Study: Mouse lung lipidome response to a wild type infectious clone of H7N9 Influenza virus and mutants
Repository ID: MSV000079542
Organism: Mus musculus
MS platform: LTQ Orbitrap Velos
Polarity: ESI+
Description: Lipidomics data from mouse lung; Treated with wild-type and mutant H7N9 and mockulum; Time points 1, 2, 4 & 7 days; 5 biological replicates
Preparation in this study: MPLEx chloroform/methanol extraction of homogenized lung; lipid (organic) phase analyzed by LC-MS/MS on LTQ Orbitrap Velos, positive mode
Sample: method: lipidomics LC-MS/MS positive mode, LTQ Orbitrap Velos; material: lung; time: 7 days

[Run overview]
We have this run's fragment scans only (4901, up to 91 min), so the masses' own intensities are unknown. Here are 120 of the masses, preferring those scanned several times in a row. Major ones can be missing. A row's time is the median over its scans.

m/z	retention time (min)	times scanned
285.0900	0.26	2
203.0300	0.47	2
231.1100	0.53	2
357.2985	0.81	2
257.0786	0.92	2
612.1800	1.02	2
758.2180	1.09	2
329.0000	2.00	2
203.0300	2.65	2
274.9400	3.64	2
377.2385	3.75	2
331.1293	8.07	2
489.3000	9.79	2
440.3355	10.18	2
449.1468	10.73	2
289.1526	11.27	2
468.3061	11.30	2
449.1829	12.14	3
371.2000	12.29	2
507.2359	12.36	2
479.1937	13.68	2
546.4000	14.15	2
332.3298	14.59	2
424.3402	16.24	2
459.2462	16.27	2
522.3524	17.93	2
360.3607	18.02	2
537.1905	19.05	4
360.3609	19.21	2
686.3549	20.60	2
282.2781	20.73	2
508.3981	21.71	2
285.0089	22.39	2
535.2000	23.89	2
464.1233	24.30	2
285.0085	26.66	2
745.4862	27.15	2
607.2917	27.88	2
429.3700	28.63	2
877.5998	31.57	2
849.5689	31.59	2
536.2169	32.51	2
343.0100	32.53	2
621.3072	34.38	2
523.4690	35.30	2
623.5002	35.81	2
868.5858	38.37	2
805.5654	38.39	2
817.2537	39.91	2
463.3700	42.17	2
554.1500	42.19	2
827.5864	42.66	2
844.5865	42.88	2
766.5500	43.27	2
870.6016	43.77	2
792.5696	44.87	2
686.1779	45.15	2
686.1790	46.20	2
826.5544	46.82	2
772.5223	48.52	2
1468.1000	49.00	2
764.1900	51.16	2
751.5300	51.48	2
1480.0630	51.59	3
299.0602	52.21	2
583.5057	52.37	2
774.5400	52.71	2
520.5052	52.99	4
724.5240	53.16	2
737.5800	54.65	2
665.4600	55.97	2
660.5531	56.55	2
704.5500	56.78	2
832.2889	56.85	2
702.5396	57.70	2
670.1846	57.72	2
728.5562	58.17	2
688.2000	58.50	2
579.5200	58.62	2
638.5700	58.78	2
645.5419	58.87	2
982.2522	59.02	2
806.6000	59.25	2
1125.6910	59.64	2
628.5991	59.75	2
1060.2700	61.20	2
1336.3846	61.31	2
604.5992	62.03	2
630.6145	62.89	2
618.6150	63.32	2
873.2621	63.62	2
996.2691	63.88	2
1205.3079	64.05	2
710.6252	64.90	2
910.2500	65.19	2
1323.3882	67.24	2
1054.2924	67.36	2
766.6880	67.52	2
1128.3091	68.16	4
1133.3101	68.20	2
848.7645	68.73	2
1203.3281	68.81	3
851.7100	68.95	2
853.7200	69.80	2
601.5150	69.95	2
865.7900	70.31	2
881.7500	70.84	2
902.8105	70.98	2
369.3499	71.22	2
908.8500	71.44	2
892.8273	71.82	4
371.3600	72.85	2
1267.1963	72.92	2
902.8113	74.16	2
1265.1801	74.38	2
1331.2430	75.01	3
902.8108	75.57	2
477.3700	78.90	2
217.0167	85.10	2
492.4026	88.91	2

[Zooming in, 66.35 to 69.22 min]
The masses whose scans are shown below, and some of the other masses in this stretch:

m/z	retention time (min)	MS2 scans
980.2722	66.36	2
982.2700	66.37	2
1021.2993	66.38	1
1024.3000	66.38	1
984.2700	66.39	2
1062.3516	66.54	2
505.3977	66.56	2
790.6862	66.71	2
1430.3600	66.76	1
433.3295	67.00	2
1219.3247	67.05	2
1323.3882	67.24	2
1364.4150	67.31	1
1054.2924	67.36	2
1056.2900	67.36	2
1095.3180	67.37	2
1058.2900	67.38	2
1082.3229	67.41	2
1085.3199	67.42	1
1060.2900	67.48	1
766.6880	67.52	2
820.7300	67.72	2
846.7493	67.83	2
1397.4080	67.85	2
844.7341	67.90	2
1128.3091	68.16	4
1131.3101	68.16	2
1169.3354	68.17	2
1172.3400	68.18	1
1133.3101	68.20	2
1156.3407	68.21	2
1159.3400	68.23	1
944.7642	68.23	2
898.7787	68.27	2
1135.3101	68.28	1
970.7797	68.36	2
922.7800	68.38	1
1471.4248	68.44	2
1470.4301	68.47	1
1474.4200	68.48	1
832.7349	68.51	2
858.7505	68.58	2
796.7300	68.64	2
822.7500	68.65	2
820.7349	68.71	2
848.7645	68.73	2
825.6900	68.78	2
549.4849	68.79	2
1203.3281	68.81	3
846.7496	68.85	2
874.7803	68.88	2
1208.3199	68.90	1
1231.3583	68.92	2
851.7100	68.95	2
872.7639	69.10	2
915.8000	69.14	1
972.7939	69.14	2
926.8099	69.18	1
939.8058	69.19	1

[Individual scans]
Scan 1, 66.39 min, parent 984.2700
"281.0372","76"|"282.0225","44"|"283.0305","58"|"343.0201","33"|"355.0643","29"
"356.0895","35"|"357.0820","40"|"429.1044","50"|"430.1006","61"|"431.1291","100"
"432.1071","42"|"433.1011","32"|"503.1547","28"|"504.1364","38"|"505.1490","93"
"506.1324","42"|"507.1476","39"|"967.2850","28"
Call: Likely siloxane background ion. A better scan would help confirm this.

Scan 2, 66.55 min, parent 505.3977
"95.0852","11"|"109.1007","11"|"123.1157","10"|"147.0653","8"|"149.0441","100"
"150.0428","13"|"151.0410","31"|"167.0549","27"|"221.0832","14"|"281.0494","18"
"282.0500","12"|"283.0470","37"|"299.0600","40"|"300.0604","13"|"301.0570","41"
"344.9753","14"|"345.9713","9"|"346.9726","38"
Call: Fragments with one fitting formula: 149.0441 C5H9O5+, 123.1157 C9H15+, 109.1007 C8H13+, 95.0852 C7H11+.

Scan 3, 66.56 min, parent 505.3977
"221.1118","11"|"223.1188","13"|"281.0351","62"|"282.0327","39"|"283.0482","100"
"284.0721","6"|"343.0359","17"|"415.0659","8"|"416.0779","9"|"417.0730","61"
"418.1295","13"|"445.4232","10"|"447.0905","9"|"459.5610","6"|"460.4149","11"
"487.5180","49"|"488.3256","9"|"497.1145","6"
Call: Likely siloxane background ion. A better scan would help confirm this.

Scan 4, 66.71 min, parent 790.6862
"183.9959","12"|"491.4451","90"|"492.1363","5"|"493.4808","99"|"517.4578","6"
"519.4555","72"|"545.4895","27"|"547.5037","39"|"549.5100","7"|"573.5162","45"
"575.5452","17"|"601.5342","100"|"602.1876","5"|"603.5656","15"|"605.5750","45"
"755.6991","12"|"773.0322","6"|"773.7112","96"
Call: Composition C49H92NO6+; not identified further. A better scan would help confirm this.

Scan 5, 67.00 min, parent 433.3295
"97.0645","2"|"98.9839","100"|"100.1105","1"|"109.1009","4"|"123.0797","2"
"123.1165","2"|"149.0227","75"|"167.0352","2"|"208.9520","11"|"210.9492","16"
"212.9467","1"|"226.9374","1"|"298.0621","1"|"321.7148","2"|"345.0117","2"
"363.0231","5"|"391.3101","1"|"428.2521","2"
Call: Ion formula probably C27H45O4+. Some main peaks are unassigned, so the spectrum may be mixed.

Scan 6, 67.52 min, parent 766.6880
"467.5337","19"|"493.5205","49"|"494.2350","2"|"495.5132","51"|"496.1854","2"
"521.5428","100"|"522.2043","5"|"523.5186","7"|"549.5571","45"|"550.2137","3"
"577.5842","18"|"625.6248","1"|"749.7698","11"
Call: Composition C47H92NO6+; not identified further. A better scan would help confirm this.

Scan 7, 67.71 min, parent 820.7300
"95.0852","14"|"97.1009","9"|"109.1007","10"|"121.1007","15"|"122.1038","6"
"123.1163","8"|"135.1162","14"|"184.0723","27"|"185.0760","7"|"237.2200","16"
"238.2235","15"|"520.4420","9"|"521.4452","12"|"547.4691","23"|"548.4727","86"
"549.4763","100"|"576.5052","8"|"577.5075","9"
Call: Ion formula probably C51H98NO6+. A better scan would help confirm this.

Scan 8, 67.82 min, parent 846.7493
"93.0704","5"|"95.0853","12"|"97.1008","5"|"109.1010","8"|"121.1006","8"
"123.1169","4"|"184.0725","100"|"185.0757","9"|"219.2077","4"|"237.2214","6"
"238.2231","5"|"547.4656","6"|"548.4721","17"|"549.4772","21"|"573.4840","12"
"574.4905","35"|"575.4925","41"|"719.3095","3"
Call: Fragments with one fitting formula: 121.1006 C9H13+, 109.1010 C8H13+, 95.0853 C7H11+.

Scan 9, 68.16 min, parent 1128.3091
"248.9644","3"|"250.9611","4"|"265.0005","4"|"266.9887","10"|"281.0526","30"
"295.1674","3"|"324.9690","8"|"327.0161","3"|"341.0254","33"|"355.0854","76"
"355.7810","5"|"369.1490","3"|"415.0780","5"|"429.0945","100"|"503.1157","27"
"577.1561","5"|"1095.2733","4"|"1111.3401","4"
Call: Likely siloxane background ion. A better scan would help confirm this.

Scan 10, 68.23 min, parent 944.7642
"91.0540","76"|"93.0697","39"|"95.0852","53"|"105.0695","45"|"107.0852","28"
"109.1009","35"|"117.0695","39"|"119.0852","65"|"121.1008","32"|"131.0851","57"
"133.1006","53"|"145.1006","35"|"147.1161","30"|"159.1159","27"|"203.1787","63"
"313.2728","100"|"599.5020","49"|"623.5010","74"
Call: Ion C61H102NO6+, likely [M+NH4]+ of C61H98O6; structure open. Class: Glycerolipids.
Assigned peaks:
- 91.0540 = C7H7+
- 93.0697 = C7H9+
- 95.0852 = C7H11+
- 105.0695 = C8H9+
- 107.0852 = C8H11+
- 109.1009 = C8H13+
- 117.0695 = C9H9+
- 119.0852 = C9H11+
- 121.1008 = C9H13+
- 131.0851 = C10H11+
- 133.1006 = C10H13+
- 145.1006 = C11H13+
- 147.1161 = C11H15+
- 159.1159 = C12H15+
- 203.1787 = C15H23+
- 313.2728 = C19H37O3+
- 599.5020 = C39H67O4+
- 623.5010 = C41H67O4+

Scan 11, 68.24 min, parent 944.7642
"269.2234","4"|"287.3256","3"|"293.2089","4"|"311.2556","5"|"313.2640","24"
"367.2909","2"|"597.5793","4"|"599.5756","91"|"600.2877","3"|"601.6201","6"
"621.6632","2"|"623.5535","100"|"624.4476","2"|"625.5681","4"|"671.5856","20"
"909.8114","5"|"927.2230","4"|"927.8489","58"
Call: Ion C61H102NO6+, likely [M+NH4]+ of C61H98O6; structure open. A better scan would help confirm this.
Assigned peaks:
- 311.2556 = C19H35O3+
- 599.5756 = C41H75O2+
- 623.5535 = C46H71+
- 625.5681 = C46H73+

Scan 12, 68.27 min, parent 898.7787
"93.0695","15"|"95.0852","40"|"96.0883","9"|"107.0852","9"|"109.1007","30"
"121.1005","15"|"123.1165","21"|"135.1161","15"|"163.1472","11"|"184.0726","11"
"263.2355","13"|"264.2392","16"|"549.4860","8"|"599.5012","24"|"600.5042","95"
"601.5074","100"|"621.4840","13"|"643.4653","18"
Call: Composition C57H104NO6+; not identified further.

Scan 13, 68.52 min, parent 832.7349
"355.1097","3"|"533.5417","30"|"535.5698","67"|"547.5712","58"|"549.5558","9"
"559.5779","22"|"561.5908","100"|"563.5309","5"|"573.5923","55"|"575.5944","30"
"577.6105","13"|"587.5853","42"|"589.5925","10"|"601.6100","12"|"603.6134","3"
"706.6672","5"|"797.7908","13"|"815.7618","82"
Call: Ion formula probably C52H98NO6+.

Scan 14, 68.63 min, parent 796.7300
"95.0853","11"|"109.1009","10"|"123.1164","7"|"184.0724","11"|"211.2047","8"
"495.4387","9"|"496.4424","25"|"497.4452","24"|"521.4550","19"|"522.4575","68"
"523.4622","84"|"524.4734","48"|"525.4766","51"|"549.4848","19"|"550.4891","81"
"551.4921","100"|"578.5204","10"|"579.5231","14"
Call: Fragments with one fitting formula: 123.1164 C9H15+, 109.1009 C8H13+, 95.0853 C7H11+.

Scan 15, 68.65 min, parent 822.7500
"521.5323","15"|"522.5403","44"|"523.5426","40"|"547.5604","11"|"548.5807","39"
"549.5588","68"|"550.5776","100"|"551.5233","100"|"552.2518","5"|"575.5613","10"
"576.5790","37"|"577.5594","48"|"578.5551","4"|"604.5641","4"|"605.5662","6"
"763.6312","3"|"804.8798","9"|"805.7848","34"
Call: Ion formula probably C51H100NO6+.

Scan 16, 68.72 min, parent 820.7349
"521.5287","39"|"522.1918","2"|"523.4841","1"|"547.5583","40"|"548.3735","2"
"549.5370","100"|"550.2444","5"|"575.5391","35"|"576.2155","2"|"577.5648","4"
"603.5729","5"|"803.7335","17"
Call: Composition C51H98NO6+; not identified further. A better scan would help confirm this.

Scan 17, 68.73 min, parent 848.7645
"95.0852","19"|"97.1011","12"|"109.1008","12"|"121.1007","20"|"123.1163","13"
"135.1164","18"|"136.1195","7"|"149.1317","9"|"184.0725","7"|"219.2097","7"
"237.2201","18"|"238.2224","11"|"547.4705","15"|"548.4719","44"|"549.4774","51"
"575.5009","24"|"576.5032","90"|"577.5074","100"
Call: Fragments with one fitting formula: 149.1317 C11H17+, 135.1164 C10H15+, 123.1163 C9H15+, 121.1007 C9H13+, 109.1008 C8H13+, 97.1011 C7H13+, 95.0852 C7H11+.

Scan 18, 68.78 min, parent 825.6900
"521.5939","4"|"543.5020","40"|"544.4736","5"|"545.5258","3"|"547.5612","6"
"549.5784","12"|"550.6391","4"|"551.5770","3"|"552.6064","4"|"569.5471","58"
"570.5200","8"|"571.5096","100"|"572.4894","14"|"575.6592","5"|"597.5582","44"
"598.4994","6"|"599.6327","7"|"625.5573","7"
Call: Ion formula probably C51H94NaO6+. A better scan would help confirm this.

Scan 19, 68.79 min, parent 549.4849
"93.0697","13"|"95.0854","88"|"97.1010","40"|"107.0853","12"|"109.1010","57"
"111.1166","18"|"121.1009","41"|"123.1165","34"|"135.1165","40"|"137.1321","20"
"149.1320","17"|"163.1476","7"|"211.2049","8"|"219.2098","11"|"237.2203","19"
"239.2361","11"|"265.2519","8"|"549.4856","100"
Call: Composition C35H65O4+; not identified further. Class: Glycerolipids.
Assigned peaks:
- 93.0697 = C7H9+
- 95.0854 = C7H11+
- 97.1010 = C7H13+
- 107.0853 = C8H11+
- 109.1010 = C8H13+
- 111.1166 = C8H15+
- 121.1009 = C9H13+
- 123.1165 = C9H15+
- 135.1165 = C10H15+
- 137.1321 = C10H17+
- 149.1320 = C11H17+
- 163.1476 = C12H19+
- 211.2049 = C14H27O+
- 219.2098 = C16H27+
- 237.2203 = C16H29O+
- 239.2361 = C16H31O+
- 265.2519 = C18H33O+
- 549.4856 = precursor

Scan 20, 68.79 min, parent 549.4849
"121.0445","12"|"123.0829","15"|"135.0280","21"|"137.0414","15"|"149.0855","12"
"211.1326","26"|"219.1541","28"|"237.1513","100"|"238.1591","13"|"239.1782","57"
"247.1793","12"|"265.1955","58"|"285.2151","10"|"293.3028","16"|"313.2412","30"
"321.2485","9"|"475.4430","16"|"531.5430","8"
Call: Composition C35H65O4+; not identified further. A better scan would help confirm this.

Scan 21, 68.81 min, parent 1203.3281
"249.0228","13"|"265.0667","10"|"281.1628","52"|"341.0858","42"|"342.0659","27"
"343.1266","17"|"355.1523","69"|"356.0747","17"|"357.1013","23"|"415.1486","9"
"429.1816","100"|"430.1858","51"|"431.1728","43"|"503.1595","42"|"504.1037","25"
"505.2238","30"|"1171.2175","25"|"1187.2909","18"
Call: Likely siloxane background ion. A better scan would help confirm this.

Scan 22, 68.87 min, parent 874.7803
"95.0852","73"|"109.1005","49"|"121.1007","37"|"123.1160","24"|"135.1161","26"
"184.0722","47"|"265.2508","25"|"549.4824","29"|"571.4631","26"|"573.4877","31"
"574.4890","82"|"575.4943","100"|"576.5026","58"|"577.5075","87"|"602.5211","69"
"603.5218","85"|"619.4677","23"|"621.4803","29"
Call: Fragments with one fitting formula: 135.1161 C10H15+, 123.1160 C9H15+, 121.1007 C9H13+, 109.1005 C8H13+, 95.0852 C7H11+.

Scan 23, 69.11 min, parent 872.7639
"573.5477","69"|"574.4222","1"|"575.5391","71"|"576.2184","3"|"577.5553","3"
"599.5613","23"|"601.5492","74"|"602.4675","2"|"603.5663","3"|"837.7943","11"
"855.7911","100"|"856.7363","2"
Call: Composition C55H102NO6+; not identified further. A better scan would help confirm this. Some main peaks are unassigned, so the spectrum may be mixed.

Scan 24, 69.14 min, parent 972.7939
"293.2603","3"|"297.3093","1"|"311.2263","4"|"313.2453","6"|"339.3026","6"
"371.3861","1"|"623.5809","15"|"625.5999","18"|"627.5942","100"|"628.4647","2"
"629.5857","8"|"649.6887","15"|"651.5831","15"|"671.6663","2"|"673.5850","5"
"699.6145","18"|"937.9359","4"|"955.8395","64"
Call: Ion formula probably C63H106NO6+.
Assigned peaks:
- 339.3026 = C25H39+
- 627.5942 = C42H77NO2+•
- 629.5857 = C42H77O3+
- 651.5831 = C48H75+
- 699.6145 = C45H81NO4+•

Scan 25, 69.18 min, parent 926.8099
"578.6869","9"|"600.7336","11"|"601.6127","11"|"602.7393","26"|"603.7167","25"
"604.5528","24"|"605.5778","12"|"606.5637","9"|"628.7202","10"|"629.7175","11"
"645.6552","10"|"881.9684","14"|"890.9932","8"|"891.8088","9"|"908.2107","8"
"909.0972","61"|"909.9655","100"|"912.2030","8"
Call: Ion formula probably C59H108NO6+.

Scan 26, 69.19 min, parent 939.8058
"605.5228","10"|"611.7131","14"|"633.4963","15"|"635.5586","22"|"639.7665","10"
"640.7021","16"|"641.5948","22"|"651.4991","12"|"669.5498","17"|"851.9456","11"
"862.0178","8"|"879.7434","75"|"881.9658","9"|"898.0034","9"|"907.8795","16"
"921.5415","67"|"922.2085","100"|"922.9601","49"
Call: Ion formula probably C59H107N2O6+. Another ion of the same compound would help confirm this.

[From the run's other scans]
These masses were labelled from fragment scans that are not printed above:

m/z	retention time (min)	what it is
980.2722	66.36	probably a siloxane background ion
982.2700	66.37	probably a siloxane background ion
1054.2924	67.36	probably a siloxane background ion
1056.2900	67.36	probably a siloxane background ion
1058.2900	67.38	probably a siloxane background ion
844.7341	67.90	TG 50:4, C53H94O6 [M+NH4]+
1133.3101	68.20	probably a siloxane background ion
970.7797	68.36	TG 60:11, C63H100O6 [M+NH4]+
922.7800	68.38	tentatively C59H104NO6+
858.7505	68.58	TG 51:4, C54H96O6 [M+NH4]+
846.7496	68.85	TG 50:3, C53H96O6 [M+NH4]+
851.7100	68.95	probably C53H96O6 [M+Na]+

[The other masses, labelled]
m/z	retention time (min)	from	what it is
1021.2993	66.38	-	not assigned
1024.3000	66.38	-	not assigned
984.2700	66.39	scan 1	probably a siloxane background ion
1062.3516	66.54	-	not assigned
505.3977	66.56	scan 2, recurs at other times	not assigned (perhaps background, or a peak's tail)
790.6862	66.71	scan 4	probably C49H92NO6+
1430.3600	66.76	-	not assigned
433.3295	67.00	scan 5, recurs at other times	tentatively C27H45O4+ (the spectrum may be mixed) (perhaps background, or a peak's tail)
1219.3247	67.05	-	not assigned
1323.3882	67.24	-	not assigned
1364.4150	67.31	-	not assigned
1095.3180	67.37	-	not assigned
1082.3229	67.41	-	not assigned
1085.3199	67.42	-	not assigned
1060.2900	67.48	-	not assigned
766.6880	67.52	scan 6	probably C47H92NO6+
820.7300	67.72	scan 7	tentatively C51H98NO6+
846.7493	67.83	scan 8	not assigned
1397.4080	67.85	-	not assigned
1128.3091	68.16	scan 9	probably a siloxane background ion
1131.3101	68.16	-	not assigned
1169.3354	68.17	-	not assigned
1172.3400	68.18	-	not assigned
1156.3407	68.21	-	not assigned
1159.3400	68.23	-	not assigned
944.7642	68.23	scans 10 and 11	probably C61H98O6 [M+NH4]+
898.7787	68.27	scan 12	probably C57H104NO6+
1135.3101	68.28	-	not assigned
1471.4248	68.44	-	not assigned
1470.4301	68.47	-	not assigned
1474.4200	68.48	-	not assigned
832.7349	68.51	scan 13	tentatively C52H98NO6+
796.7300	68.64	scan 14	not assigned
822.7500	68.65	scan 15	tentatively C51H100NO6+
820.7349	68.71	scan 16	probably C51H98NO6+
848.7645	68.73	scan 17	not assigned
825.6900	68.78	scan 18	tentatively C51H94NaO6+
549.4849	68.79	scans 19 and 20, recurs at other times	C35H65O4+ (perhaps background, or a peak's tail)
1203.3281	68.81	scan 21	probably a siloxane background ion
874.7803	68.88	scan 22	not assigned
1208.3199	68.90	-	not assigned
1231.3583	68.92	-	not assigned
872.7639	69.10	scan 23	probably C55H102NO6+ (the spectrum may be mixed)
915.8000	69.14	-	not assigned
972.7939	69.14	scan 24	tentatively C63H106NO6+
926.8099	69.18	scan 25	tentatively C59H108NO6+
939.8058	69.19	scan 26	tentatively C59H107N2O6+